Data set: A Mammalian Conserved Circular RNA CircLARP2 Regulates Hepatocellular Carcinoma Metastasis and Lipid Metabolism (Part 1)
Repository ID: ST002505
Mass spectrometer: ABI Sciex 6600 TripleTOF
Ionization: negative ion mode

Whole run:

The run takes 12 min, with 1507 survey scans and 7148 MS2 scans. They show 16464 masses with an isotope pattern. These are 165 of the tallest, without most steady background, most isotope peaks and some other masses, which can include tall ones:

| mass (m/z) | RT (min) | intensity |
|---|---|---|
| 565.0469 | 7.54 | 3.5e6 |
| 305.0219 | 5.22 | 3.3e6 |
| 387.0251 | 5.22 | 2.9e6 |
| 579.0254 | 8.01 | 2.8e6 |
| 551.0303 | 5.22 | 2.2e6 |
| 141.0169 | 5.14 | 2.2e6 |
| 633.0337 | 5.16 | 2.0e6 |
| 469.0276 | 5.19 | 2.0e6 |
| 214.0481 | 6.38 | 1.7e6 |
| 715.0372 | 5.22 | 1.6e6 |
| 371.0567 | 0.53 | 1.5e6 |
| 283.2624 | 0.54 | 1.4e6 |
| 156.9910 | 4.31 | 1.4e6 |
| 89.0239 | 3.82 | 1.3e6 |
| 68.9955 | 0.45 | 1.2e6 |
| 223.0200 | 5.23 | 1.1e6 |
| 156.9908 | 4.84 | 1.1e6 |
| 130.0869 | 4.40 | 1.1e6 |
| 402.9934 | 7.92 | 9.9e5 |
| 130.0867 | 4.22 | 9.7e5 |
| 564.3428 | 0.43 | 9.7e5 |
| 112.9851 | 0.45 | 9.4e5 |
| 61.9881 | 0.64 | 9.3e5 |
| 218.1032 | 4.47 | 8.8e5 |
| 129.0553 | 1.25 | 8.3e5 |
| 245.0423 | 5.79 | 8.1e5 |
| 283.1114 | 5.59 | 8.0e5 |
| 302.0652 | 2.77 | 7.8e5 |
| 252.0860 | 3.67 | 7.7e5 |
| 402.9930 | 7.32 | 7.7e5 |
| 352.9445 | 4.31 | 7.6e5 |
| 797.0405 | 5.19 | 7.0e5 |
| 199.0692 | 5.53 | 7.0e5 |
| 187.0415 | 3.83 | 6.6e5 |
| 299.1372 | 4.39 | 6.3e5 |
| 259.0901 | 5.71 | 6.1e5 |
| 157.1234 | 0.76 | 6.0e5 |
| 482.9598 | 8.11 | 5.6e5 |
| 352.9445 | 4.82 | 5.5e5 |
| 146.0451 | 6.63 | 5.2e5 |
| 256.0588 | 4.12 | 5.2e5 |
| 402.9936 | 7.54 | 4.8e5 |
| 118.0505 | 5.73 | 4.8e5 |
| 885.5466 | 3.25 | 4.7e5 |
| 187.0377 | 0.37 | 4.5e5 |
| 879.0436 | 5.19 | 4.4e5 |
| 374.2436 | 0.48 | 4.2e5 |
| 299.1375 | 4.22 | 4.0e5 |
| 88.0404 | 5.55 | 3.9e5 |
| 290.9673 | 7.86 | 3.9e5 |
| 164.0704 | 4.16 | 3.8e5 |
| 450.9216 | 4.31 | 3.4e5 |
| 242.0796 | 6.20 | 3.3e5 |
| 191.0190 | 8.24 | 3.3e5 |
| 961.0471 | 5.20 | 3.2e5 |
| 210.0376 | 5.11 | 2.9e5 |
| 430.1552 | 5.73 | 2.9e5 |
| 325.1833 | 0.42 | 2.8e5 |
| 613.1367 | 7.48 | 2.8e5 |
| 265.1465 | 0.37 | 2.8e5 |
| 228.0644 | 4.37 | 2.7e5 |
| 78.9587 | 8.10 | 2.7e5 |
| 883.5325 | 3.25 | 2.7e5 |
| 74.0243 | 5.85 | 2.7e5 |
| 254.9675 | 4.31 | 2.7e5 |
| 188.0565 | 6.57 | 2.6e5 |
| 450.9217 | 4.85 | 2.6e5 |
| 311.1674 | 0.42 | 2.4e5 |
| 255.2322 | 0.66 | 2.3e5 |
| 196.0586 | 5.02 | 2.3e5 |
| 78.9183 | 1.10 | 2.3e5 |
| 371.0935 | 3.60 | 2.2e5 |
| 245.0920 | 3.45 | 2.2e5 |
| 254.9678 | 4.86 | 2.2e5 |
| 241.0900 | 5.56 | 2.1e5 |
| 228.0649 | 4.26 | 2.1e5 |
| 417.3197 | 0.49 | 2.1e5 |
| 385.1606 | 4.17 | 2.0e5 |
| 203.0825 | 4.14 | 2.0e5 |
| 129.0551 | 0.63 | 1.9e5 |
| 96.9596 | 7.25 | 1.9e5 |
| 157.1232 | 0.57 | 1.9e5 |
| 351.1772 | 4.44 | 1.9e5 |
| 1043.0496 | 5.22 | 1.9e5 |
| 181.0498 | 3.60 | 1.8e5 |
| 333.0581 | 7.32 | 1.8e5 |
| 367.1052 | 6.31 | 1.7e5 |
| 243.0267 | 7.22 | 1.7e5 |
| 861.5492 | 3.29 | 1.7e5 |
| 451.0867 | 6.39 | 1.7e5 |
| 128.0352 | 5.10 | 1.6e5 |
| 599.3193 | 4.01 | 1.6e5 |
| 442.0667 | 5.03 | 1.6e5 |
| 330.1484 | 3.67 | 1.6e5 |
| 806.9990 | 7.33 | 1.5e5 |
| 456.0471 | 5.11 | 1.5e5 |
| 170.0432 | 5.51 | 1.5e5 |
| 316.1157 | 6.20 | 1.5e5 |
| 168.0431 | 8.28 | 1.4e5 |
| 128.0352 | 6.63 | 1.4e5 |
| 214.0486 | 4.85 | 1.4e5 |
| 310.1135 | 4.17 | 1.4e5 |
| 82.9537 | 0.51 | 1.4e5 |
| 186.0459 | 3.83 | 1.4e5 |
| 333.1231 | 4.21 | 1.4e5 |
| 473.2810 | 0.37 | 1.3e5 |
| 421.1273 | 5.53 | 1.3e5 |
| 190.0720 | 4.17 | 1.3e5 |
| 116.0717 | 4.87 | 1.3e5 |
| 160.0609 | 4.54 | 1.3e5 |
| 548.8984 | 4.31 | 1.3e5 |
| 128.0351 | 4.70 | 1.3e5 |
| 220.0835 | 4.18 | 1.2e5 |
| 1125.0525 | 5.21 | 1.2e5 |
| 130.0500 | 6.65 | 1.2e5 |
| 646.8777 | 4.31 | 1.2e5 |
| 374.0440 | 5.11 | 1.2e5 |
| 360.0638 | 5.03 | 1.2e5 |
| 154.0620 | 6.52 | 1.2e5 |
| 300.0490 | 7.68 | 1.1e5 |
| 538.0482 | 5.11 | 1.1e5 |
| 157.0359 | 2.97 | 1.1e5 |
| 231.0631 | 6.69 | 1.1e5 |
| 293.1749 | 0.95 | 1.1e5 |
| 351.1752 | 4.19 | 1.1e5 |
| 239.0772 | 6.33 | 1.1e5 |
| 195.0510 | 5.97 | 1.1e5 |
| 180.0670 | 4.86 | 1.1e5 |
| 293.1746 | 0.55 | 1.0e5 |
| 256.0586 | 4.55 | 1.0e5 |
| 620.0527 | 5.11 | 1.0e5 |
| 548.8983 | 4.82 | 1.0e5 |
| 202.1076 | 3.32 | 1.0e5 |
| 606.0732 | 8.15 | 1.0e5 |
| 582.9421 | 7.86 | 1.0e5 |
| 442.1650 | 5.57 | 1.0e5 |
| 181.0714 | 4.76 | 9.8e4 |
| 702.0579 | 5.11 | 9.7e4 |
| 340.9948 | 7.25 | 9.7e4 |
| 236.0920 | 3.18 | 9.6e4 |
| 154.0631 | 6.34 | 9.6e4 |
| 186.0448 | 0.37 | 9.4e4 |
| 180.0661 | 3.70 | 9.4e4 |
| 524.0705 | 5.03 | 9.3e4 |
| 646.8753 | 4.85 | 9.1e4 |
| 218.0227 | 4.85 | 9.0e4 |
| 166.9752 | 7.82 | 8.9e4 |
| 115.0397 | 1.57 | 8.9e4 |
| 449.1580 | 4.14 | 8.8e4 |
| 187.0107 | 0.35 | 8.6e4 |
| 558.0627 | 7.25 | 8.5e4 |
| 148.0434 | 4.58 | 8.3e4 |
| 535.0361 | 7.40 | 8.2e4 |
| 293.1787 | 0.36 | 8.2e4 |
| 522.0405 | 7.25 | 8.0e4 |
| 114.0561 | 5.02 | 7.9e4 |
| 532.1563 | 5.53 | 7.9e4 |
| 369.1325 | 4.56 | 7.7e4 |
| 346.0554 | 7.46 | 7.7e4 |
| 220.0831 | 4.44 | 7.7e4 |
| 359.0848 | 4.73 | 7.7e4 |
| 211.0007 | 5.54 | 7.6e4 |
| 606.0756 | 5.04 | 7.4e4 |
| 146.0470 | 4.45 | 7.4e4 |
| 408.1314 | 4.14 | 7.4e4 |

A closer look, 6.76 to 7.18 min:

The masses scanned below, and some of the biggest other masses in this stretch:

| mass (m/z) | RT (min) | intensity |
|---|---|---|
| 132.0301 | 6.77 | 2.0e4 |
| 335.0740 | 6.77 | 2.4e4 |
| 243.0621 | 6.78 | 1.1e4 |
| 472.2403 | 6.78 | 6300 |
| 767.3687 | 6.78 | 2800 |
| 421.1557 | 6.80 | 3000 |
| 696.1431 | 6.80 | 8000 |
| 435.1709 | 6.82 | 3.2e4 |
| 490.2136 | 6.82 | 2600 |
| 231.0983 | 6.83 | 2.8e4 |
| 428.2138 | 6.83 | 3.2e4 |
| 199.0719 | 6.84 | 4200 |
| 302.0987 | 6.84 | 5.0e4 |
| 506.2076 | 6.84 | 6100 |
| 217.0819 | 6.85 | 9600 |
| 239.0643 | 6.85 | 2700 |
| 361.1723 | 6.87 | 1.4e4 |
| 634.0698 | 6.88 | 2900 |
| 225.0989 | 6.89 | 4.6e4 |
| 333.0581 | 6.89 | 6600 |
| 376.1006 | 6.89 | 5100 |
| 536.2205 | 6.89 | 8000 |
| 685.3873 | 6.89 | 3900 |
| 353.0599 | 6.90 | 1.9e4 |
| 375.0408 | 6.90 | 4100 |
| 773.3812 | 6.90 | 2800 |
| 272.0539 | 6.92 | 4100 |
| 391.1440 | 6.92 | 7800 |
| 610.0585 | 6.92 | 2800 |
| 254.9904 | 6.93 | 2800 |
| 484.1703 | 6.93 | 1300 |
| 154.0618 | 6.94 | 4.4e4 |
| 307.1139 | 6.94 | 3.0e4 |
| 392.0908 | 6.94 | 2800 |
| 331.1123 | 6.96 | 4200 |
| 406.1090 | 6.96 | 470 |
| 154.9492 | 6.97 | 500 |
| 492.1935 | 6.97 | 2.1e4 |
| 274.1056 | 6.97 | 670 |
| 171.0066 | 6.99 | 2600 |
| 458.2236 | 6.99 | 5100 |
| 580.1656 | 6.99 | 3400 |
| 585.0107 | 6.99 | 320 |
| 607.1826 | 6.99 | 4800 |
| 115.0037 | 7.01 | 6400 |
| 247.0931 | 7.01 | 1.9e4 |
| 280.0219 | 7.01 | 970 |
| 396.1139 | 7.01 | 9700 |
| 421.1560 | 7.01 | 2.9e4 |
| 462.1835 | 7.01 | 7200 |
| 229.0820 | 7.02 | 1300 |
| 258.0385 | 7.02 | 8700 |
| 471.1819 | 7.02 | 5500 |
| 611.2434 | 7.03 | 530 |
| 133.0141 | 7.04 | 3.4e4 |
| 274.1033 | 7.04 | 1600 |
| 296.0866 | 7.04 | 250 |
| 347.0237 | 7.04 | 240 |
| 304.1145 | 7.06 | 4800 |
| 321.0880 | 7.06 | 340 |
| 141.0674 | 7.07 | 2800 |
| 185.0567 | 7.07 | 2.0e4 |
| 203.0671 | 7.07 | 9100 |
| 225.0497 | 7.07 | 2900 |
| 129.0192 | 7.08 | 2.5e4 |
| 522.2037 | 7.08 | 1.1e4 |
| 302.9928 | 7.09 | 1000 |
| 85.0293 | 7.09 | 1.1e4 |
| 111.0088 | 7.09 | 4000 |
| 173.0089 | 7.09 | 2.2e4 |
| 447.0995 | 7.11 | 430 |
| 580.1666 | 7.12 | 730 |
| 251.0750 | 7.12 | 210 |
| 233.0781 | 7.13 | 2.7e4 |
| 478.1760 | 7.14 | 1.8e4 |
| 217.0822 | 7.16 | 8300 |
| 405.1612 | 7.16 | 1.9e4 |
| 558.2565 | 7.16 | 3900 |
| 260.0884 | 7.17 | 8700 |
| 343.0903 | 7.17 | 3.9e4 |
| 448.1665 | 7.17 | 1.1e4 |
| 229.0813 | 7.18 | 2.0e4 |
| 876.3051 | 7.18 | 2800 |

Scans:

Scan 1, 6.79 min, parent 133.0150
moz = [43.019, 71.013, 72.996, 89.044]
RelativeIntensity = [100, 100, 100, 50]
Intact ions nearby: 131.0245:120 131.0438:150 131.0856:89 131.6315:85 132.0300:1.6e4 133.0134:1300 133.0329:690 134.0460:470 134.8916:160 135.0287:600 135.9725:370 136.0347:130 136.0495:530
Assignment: The ion is C4H5O5-.
Annotated peaks: 43.019 C2H3O- (loss of C2H2O4) | 71.013 C3H3O2- (loss of CH2O3)

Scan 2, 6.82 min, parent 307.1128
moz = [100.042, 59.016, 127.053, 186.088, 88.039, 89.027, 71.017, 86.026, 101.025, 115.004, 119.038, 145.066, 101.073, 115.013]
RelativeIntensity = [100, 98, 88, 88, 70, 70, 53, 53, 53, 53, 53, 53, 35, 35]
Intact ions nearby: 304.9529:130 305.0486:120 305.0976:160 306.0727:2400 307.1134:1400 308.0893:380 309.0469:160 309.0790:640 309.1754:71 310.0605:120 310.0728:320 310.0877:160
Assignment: Ion C11H19N2O8-, likely [M-H]- of C11H20N2O8; structure open. This scan alone may not settle the call.
Chance of each structure: Tn Antigen, CC(=O)NC1C(OCC(N)C(=O)O)OC(CO)C(O)C1O as [M-H]- (0.14) | CC(=O)NC1C(O)OC(CO)C(NC(C)=O)C1O as [M+HCOO]- (0.05) | something else (0.81)
Annotated peaks: 86.026 C3H4NO2- | 88.039 C3H6NO2- | 100.042 C4H6NO2- | 101.025 C4H5O3- | 101.073 C4H9N2O- | 115.004 C4H3O4- | 127.053 C5H7N2O2- | 145.066 C10H9O-

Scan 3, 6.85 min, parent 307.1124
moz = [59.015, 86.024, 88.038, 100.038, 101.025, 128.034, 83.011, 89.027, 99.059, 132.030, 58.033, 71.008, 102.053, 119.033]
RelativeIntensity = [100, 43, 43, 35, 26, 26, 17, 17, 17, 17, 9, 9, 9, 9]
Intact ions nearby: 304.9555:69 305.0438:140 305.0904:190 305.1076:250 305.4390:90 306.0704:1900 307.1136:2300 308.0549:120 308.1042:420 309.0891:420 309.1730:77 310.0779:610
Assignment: Ion C11H19N2O8-, likely [M-H]- of C11H20N2O8; structure open.
Chance of each structure for C11H20N2O8 [M-H]-: Tn Antigen, CC(=O)NC1C(OCC(N)C(=O)O)OC(CO)C(O)C1O (0.25) | something else (0.75)
Annotated peaks: 59.015 C2H3O2- | 86.024 C3H4NO2- | 101.025 C4H5O3- | 119.033 C4H7O4- | 128.034 C5H6NO3- | 132.030 C4H6NO4-

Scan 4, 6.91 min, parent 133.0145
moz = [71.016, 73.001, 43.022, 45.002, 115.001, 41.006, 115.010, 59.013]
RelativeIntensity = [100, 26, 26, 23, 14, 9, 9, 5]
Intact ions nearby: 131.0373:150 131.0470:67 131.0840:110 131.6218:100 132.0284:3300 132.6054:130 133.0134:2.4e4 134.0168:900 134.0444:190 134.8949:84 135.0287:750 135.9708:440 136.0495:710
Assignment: Tentatively Malic acid, O=C(O)CC(O)C(=O)O (C4H6O5, [M-H]-). Much of the strong signal is not assigned to this ion.

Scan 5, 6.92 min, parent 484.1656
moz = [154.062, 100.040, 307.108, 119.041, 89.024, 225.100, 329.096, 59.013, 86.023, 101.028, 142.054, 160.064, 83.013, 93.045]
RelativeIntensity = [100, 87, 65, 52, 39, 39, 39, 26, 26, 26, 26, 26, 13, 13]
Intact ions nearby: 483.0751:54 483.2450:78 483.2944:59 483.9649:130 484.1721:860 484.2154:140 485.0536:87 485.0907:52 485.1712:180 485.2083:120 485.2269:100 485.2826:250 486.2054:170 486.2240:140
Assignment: Losses from the precursor: C12H20O10 to 160.064. Low-mass fragments fit 89.024 C3H5O3-, 86.023 C3H4NO2-, 59.013 C2H3O2-. Possible markers: 89.024 (lactate). Formula: undetermined. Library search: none.

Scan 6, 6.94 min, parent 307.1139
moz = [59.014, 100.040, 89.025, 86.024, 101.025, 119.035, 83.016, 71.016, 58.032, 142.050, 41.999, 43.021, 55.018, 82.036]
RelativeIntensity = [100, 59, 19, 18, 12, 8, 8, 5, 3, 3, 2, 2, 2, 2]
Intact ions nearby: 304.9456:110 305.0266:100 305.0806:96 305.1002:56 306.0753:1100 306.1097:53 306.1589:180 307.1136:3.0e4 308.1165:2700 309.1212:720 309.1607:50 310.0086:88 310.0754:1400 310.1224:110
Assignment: Ion C11H19N2O8-, likely [M-H]- of C11H20N2O8; structure open.
Chance of each structure for C11H20N2O8 [M-H]-: Tn Antigen, CC(=O)NC1C(OCC(N)C(=O)O)OC(CO)C(O)C1O (0.25) | something else (0.75)
Annotated peaks: 59.014 C2H3O2- | 71.016 C3H3O2- | 86.024 C3H4NO2- | 89.025 C3H5O3- | 100.040 C4H6NO2- | 101.025 C4H5O3- | 119.035 C4H7O4-

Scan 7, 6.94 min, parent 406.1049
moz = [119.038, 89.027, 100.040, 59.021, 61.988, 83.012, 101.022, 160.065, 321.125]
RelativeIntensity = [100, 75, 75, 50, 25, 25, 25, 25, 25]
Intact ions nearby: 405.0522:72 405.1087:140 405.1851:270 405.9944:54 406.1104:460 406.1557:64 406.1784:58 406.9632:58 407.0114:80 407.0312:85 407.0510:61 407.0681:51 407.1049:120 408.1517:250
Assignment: The ion is best explained as C16H19F3N3O4S-.
Annotated peaks: 83.012 C2H2F3- | 100.040 C4H6NO2- | 321.125 C16H18FN2O4- (loss of HF2NS)

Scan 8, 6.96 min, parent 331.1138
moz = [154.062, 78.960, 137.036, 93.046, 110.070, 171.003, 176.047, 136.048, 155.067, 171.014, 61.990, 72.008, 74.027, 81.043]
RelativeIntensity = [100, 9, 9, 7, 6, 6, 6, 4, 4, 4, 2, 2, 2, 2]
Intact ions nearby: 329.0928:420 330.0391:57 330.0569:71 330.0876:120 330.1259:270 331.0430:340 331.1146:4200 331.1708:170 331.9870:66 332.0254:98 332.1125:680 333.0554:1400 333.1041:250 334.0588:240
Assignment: Formula: undetermined. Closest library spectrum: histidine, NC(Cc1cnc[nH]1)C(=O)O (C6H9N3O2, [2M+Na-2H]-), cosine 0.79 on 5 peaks; too weak to name it.

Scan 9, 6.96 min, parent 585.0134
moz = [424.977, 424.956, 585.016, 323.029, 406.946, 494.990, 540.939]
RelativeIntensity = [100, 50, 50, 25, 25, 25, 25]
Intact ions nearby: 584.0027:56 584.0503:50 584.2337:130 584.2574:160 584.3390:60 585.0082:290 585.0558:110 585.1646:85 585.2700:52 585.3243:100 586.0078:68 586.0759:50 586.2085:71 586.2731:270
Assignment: Likely inorganic or metal-containing ion. The spectrum may be mixed.

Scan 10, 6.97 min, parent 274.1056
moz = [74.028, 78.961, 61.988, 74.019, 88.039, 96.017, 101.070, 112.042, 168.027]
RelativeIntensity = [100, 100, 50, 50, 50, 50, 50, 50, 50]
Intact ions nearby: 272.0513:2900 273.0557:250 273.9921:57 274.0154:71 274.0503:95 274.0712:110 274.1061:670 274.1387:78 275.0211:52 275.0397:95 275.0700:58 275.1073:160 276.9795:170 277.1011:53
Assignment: Ion formula probably C10H16N3O6-. This scan alone may not settle the call. Much of the strong signal is not assigned to this ion.

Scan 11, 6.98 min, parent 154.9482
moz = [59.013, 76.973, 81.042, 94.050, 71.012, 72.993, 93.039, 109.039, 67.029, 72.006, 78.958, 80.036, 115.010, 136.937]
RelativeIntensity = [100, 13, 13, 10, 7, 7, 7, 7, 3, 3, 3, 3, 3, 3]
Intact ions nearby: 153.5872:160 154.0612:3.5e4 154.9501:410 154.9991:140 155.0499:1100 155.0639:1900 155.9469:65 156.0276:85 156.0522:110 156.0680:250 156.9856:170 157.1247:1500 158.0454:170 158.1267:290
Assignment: Formula: undetermined. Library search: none. The spectrum may be mixed.

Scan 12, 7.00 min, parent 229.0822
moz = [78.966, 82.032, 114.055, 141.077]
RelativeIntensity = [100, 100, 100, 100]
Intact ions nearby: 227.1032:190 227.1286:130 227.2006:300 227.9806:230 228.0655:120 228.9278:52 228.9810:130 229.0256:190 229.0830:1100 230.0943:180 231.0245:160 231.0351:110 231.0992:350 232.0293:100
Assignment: The ion is C9H13N2O5-. This scan alone may not settle the call.

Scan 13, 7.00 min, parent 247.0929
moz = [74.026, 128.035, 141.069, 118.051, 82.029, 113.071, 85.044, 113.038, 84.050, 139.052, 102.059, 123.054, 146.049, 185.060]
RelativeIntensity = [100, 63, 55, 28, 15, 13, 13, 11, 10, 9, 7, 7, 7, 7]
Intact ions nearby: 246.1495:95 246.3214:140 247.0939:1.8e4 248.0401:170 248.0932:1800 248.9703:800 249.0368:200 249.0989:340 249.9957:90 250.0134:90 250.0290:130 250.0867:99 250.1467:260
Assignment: The ion is C9H15N2O6-. Class: Carboxylic acids and derivatives.
Annotated peaks: 74.026 C2H4NO2- | 82.029 C4H4NO- | 113.071 C5H9N2O- | 118.051 C4H8NO3- | 128.035 C5H6NO3- | 139.052 C6H7N2O2-

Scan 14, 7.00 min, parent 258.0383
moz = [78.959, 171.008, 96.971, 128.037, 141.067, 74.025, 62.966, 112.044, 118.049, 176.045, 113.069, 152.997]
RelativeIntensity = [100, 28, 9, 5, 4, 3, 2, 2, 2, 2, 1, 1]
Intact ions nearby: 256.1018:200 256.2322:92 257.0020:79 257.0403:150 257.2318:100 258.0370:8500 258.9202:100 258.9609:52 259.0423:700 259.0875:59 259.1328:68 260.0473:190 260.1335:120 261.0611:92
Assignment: Tentatively glycero-3-phosphoserine, NC(COP(=O)(O)OCC(O)CO)C(=O)O (C6H14NO8P, [M-H]-).
Chance of each structure for C6H14NO8P [M-H]-: glycero-3-phosphoserine, NC(COP(=O)(O)OCC(O)CO)C(=O)O (0.63) | NC(COP(=O)(O)OC(CO)CO)C(=O)O (0.05) | something else (0.32)
Annotated peaks: 78.959 O3P- | 96.971 H2O4P- | 128.037 C5H6NO3-

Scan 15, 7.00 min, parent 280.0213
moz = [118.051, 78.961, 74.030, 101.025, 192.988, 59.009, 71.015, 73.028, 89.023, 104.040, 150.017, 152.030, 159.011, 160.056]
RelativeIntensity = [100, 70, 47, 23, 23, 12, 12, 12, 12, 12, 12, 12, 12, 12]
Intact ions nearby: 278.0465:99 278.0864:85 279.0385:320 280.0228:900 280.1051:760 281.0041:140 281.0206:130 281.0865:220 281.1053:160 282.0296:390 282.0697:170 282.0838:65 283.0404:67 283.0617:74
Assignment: Comes out with scan 14, and the two masses fit one molecule, C6H14NO8P, as [M-H]- there and [M+Na-2H]- here. Tentatively glycero-3-phosphoserine, NC(COP(=O)(O)OCC(O)CO)C(=O)O (C6H14NO8P, [M+Na-2H]-). Class: Glycerophospholipids. Another ion of the same compound would help confirm this. The spectrum may be mixed.
Annotated peaks: 71.015 C3H3O2- | 73.028 C3H5O2- | 78.961 O3P- | 89.023 C3H5O3- | 101.025 C4H5O3- | 118.051 C4H8NO3- | 192.988 C3H7NaO6P- (loss of C3H5NO2)

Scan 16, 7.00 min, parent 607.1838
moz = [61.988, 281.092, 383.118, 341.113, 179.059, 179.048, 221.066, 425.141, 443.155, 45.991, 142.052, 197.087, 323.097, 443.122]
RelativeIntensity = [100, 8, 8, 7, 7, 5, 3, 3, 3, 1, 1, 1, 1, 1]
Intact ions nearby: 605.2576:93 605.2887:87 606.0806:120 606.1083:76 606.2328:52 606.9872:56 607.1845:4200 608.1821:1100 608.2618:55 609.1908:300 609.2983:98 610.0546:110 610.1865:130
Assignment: Formula: undetermined. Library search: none.

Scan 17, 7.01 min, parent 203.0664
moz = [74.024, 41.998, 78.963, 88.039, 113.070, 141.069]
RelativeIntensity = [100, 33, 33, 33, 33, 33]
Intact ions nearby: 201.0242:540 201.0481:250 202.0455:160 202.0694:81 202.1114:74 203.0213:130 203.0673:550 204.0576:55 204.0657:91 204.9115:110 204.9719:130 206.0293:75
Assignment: The ion is C7H11N2O5-. This scan alone may not settle the call.
Annotated peaks: 41.998 CNO- | 74.024 C2H4NO2- | 88.039 C3H6NO2-

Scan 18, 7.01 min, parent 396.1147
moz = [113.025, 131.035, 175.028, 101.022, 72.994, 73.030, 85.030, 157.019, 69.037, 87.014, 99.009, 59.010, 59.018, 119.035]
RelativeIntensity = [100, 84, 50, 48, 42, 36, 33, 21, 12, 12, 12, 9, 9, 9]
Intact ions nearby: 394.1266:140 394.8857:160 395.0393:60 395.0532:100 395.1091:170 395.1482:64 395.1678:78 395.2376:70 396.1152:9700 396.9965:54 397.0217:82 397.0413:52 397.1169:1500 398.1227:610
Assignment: Ion C14H22NO12-, likely [M-H]- of C14H23NO12; structure open.
Chance of each structure for C14H23NO12 [M-H]-: beta-GlcpA-(1->3)-GalpNAc, CC(=O)NC1C(O)OC(CO)C(O)C1OC1OC(C(=O)O)C(O)C(O)C1O (0.10) | alpha-GlcNAc-(1->4)-GlcA, CC(=O)NC1C(OC2C(C(=O)O)OC(O)C(O)C2O)OC(CO)C(O)C1O (0.08) | something else (0.82)
Annotated peaks: 72.994 C2HO3- | 73.030 C3H5O2- | 85.030 C4H5O2- | 99.009 C4H3O3- | 113.025 C5H5O3- | 119.035 C4H7O4- | 131.035 C5H7O4-

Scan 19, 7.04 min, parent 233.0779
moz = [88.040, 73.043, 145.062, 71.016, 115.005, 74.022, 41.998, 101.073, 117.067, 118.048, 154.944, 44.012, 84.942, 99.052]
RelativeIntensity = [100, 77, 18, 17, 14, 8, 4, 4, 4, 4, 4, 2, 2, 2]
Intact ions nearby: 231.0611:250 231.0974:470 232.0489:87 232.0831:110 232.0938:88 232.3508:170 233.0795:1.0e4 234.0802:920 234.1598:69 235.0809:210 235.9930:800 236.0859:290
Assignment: Tentatively Thr-Asp, CC(O)C(N)C(=O)NC(CC(=O)O)C(=O)O or a related isomer (C8H14N2O6, [M-H]-).
Annotated peaks: 41.998 CNO- | 88.040 C3H6NO2- | 101.073 C4H9N2O- | 115.005 C4H3O4- | 117.067 C4H9N2O2- | 145.062 C5H9N2O3- (loss of C3H4O3)

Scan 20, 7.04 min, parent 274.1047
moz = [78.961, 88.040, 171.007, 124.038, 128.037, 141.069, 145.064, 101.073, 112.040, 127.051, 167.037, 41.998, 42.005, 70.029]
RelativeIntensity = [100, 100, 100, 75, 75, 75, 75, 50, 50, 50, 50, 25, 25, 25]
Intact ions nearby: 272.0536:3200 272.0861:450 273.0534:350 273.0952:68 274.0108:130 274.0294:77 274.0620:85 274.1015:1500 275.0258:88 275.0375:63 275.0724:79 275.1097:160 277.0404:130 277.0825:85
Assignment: Ion formula probably C10H16N3O6-.
Chance of each structure for C10H17N3O6 [M-H]-: Glu-Gly-Ala, CC(NC(=O)CNC(=O)C(N)CCC(=O)O)C(=O)O (0.05) | gamma-Glutamylglutamine, NC(=O)CCC(NC(=O)CCC(N)C(=O)O)C(=O)O (0.04) | Glu-Ala-Gly, CC(NC(=O)C(N)CCC(=O)O)C(=O)NCC(=O)O (0.03) | something else (0.88)
Annotated peaks: 41.998 CNO- | 70.029 C3H4NO- | 88.040 C3H6NO2- | 101.073 C4H9N2O- | 112.040 C5H6NO2- | 127.051 C5H7N2O2- | 128.037 C5H6NO3-

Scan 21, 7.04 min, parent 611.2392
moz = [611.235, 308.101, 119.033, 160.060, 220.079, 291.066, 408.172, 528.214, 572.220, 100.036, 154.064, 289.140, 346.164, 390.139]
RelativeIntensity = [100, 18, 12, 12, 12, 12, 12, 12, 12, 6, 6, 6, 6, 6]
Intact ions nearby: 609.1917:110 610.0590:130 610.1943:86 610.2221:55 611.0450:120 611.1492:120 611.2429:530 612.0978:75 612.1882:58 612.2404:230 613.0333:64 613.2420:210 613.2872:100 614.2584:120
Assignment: Formula only (level 4): ion C33H34F3N2O6-; adduct uncertain.
Annotated peaks: 100.036 C2H5F3N- | 119.033 C4H7O4- | 572.220 C31H33F3NO6- (loss of C2HN) | 611.235 C33H34F3N2O6- precursor

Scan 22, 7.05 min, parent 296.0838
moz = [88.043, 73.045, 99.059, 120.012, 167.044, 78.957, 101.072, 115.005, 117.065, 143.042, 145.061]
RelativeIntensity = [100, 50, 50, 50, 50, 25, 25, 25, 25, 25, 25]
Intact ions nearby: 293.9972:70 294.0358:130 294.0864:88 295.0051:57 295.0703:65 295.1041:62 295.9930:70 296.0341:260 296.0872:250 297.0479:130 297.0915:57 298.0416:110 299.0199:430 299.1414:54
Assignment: Ion formula probably C10H15N3NaO6-. Another ion of the same compound would help confirm this. Much of the strong signal is not assigned to this ion.

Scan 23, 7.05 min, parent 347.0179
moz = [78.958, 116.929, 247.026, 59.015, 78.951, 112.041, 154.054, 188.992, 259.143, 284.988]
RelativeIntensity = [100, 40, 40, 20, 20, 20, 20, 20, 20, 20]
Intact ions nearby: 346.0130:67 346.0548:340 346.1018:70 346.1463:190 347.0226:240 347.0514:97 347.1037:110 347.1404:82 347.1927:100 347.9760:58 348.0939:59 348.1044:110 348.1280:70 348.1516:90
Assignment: Low-mass fragments fit 112.041 C5H6NO2-, 59.015 C2H3O2-. Formula: undetermined. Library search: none.

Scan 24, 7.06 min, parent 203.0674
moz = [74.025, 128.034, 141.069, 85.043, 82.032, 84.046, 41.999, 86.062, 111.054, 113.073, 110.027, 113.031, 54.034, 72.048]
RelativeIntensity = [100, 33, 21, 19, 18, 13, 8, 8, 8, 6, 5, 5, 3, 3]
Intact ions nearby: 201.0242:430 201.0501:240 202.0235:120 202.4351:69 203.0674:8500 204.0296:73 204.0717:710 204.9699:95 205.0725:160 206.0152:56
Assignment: The ion is C7H11N2O5-. Class: Carboxylic acids and derivatives.
Annotated peaks: 41.999 CNO- | 74.025 C2H4NO2- | 84.046 C4H6NO- | 86.062 C4H8NO- | 113.073 C5H9N2O- (loss of C2H2O4) | 128.034 C5H6NO3- (loss of C2H5NO2)

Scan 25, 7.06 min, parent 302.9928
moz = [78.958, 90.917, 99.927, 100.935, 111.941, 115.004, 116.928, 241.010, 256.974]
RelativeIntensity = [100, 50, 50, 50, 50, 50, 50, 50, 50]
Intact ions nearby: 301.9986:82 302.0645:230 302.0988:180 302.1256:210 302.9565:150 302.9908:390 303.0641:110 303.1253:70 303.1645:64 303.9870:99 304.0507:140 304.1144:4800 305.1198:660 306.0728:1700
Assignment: Likely inorganic or metal-containing ion. The spectrum may be mixed.

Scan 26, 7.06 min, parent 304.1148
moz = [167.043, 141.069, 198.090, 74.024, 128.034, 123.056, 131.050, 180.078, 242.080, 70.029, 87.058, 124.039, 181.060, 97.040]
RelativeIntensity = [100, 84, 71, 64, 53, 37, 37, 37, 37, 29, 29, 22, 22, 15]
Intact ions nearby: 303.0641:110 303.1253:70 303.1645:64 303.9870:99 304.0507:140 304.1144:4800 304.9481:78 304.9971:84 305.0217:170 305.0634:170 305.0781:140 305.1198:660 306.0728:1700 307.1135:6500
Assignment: Ion C11H18N3O7-, likely [M-H]- of C11H19N3O7; structure open.
Annotated peaks: 70.029 C3H4NO- | 74.024 C2H4NO2- | 97.040 C4H5N2O- | 123.056 C6H7N2O- | 124.039 C6H6NO2- | 128.034 C5H6NO3- | 131.050 C9H7O- | 180.078 C8H10N3O2- | 181.060 C8H9N2O3-

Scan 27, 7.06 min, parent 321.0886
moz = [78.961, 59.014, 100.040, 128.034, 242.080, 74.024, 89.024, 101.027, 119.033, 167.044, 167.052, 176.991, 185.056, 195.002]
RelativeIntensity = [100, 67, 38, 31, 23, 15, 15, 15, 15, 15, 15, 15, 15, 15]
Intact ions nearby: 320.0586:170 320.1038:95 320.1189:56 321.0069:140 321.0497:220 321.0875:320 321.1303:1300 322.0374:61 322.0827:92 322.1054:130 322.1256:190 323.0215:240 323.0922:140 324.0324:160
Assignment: Low-mass fragments fit 89.024 C3H5O3-, 74.024 C2H4NO2-, 59.014 C2H3O2-. Possible markers: 89.024 (lactate), 74.024 (glycinate). Formula: undetermined. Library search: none. The spectrum may be mixed.

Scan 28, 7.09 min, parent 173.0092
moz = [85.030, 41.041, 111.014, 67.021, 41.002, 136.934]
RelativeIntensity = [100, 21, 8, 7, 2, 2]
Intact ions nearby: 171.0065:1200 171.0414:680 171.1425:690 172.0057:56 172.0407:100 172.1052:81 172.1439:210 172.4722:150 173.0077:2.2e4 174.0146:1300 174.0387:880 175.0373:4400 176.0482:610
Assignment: The ion is C6H5O6-.
Annotated peaks: 41.041 C3H5- | 85.030 C4H5O2- (loss of C2O4)

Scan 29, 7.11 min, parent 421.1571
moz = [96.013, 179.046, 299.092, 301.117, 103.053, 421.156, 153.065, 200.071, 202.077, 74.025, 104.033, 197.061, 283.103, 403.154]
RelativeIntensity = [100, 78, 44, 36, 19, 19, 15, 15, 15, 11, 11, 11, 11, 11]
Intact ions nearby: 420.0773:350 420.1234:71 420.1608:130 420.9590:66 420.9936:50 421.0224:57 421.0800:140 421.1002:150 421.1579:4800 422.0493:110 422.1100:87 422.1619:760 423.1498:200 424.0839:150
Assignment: Ion formula probably C15H25N4O10-.
Annotated peaks: 74.025 C2H4NO2- | 103.053 C8H7- | 179.046 C8H7N2O3- | 197.061 C13H9O2- | 200.071 C12H10NO2- | 421.156 C15H25N4O10- precursor

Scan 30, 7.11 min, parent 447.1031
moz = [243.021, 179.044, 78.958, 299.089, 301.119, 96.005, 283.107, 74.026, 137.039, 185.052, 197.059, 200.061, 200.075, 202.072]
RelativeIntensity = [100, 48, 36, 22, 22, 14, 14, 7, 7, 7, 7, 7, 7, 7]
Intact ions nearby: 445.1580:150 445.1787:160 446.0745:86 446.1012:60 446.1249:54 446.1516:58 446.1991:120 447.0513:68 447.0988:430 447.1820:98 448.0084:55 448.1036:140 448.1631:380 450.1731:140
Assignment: Low-mass fragments fit 74.026 C2H4NO2-. Formula: undetermined. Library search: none.

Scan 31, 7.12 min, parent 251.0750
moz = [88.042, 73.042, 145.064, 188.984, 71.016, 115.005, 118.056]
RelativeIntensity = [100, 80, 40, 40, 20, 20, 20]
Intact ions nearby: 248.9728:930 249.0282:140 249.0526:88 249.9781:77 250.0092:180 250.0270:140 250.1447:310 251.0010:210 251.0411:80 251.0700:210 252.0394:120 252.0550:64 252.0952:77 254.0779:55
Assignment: Low-mass fragments fit 88.042 C3H6NO2-, 73.042 C2H5N2O-, 71.016 C3H3O2-. Formula: undetermined. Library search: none.

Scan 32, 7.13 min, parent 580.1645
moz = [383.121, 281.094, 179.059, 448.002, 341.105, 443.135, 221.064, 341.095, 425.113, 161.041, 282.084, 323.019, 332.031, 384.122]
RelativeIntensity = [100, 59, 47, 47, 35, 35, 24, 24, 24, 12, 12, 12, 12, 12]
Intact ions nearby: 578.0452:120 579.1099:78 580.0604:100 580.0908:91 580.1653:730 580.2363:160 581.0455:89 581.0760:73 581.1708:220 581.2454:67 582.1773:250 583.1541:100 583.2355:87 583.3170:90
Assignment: Ion formula probably C20H35ClNO16-. This scan alone may not settle the call.
Annotated peaks: 221.064 C8H13O7- | 281.094 C15H18ClO3- | 282.084 C9H16NO9- | 341.105 C12H21O11- | 383.121 C14H23O12- | 425.113 C12H25O16- | 443.135 C17H28ClO11-

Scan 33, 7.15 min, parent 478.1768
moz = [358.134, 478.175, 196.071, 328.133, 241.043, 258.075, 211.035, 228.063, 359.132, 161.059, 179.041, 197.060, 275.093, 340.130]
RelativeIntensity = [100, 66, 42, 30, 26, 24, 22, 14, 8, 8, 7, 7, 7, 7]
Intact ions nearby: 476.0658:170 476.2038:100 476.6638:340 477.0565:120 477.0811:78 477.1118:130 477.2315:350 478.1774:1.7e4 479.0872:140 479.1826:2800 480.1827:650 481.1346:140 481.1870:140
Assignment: Ion C17H28N5O11-, likely [M-H]- of C17H29N5O11; structure open.
Annotated peaks: 197.060 C13H9O2- | 211.035 C8H7N2O5- | 228.063 C8H10N3O5- | 328.133 C10H22N3O9- | 478.175 C17H28N5O11- precursor

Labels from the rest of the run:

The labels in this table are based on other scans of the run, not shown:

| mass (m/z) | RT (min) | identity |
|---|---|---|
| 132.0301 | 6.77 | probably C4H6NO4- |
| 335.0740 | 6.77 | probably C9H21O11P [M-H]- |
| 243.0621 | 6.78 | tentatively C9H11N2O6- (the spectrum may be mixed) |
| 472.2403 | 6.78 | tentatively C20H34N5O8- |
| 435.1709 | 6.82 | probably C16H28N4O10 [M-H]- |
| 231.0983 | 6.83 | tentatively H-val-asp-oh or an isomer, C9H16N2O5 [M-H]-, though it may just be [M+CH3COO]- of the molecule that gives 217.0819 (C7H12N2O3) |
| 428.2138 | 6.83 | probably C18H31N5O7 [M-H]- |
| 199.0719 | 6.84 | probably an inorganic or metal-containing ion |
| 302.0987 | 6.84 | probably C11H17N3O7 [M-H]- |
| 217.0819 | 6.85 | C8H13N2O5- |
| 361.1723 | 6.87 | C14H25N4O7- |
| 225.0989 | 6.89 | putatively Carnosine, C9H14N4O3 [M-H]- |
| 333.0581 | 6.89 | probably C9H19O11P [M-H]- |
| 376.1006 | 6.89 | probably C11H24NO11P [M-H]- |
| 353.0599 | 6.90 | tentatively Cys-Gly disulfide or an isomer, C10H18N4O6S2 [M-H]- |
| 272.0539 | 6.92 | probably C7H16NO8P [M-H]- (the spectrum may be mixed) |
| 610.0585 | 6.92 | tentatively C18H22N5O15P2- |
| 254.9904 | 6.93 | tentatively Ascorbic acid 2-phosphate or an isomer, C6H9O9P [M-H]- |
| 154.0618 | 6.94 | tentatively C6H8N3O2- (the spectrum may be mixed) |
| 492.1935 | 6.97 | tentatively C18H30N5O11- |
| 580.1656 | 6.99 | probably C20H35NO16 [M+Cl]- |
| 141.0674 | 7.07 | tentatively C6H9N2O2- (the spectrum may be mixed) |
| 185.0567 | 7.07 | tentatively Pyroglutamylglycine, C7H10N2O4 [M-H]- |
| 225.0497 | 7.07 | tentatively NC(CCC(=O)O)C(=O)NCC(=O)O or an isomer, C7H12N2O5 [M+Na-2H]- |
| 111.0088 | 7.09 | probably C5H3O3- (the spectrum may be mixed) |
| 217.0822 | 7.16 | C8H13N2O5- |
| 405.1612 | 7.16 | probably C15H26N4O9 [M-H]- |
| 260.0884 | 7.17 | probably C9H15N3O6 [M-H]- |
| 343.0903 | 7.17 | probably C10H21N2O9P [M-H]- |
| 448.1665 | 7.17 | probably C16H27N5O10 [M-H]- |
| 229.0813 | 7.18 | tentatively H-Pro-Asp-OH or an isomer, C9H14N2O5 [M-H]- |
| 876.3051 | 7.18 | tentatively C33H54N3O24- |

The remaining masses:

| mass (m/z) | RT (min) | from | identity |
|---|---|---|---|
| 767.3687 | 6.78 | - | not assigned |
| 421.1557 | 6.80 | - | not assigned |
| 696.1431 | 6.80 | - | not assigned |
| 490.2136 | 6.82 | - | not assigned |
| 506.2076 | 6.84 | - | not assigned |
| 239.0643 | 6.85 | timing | probably [M-H+HCOONa]- of the molecule that gives 217.0819 (C7H12N2O3) |
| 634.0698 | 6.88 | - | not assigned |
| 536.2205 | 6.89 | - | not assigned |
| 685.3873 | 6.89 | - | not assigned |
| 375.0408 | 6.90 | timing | probably [M+Na-2H]- of the molecule that gives 353.0599 (tentatively Cys-Gly disulfide or an isomer) |
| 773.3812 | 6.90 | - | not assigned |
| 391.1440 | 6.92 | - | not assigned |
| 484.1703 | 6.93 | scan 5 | not assigned |
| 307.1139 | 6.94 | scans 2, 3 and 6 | probably C11H20N2O8 [M-H]- |
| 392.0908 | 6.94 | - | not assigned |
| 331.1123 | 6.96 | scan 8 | not assigned |
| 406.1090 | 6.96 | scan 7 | C16H19F3N3O4S- |
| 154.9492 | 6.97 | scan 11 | not assigned |
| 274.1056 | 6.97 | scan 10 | tentatively C10H16N3O6- (the spectrum may be mixed) |
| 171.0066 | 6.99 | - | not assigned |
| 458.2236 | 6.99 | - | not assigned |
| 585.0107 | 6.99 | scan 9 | probably an inorganic or metal-containing ion |
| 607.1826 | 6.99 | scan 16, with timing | probably [M+NO3]- of the molecule that gives 580.1656 (C20H35NO16) |
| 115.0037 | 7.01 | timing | probably [M-H-H2O]- of the molecule that gives 133.0141 (tentatively Malic acid) |
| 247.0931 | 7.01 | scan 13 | C9H15N2O6- |
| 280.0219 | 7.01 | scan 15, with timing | probably [M+Na-2H]- of the molecule that gives 258.0385 (tentatively glycero-3-phosphoserine) |
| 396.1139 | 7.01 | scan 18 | probably C14H23NO12 [M-H]- |
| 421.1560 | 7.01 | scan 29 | tentatively C15H25N4O10- |
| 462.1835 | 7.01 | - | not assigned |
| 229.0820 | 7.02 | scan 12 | probably C9H13N2O5- |
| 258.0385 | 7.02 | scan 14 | tentatively glycero-3-phosphoserine, C6H14NO8P [M-H]- |
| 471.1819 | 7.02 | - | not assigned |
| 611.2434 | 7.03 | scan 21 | C33H34F3N2O6- |
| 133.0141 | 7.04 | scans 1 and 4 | tentatively Malic acid, C4H6O5 [M-H]- (the spectrum may be mixed) |
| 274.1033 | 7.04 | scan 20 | tentatively C10H16N3O6- |
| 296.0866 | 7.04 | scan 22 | tentatively C10H15N3NaO6- (the spectrum may be mixed) |
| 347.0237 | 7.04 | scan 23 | not assigned |
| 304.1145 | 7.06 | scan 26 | probably C11H19N3O7 [M-H]- |
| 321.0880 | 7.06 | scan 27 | not assigned |
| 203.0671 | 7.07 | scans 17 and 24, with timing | probably [M-H]- of the molecule that gives 225.0497 (tentatively NC(CCC(=O)O)C(=O)NCC(=O)O or an isomer) |
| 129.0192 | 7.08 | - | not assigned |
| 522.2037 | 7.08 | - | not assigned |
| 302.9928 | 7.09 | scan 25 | probably an inorganic or metal-containing ion |
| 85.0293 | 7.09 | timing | probably an in-source fragment of the molecule that gives 173.0089 (C6H5O6-) |
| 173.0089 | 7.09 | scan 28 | C6H5O6- |
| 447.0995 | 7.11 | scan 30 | not assigned |
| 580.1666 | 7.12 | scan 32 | tentatively C20H35ClNO16- |
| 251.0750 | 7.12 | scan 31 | not assigned |
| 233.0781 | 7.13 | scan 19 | tentatively Thr-Asp or an isomer, C8H14N2O6 [M-H]- |
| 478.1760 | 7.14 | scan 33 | probably C17H29N5O11 [M-H]- |
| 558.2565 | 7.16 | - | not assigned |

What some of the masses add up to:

- At 6.85 min, 2 masses probably come from one molecule, C7H12N2O3: 217.0819 [M+HCOO]- and 239.0643 [M-H+HCOONa]-.
- At 6.90 min, 2 masses probably come from one molecule, tentatively Cys-Gly disulfide or an isomer (C10H18N4O6S2): 353.0599 [M-H]- and 375.0408 [M+Na-2H]-.
- At 6.99 min, 2 masses probably come from one molecule, C20H35NO16: 580.1656 [M+Cl]- and 607.1826 [M+NO3]-.
- At 7.02 min, 2 masses probably come from one molecule, tentatively glycero-3-phosphoserine (C6H14NO8P): 258.0385 [M-H]- and 280.0219 [M+Na-2H]-.
- At 7.04 min, 2 masses probably come from one molecule, tentatively Malic acid (C4H6O5): 133.0141 [M-H]- and 115.0037 [M-H-H2O]-.
- At 7.07 min, 2 masses probably come from one molecule, tentatively NC(CCC(=O)O)C(=O)NCC(=O)O or an isomer (C7H12N2O5): 225.0497 [M+Na-2H]- and 203.0671 [M-H]-.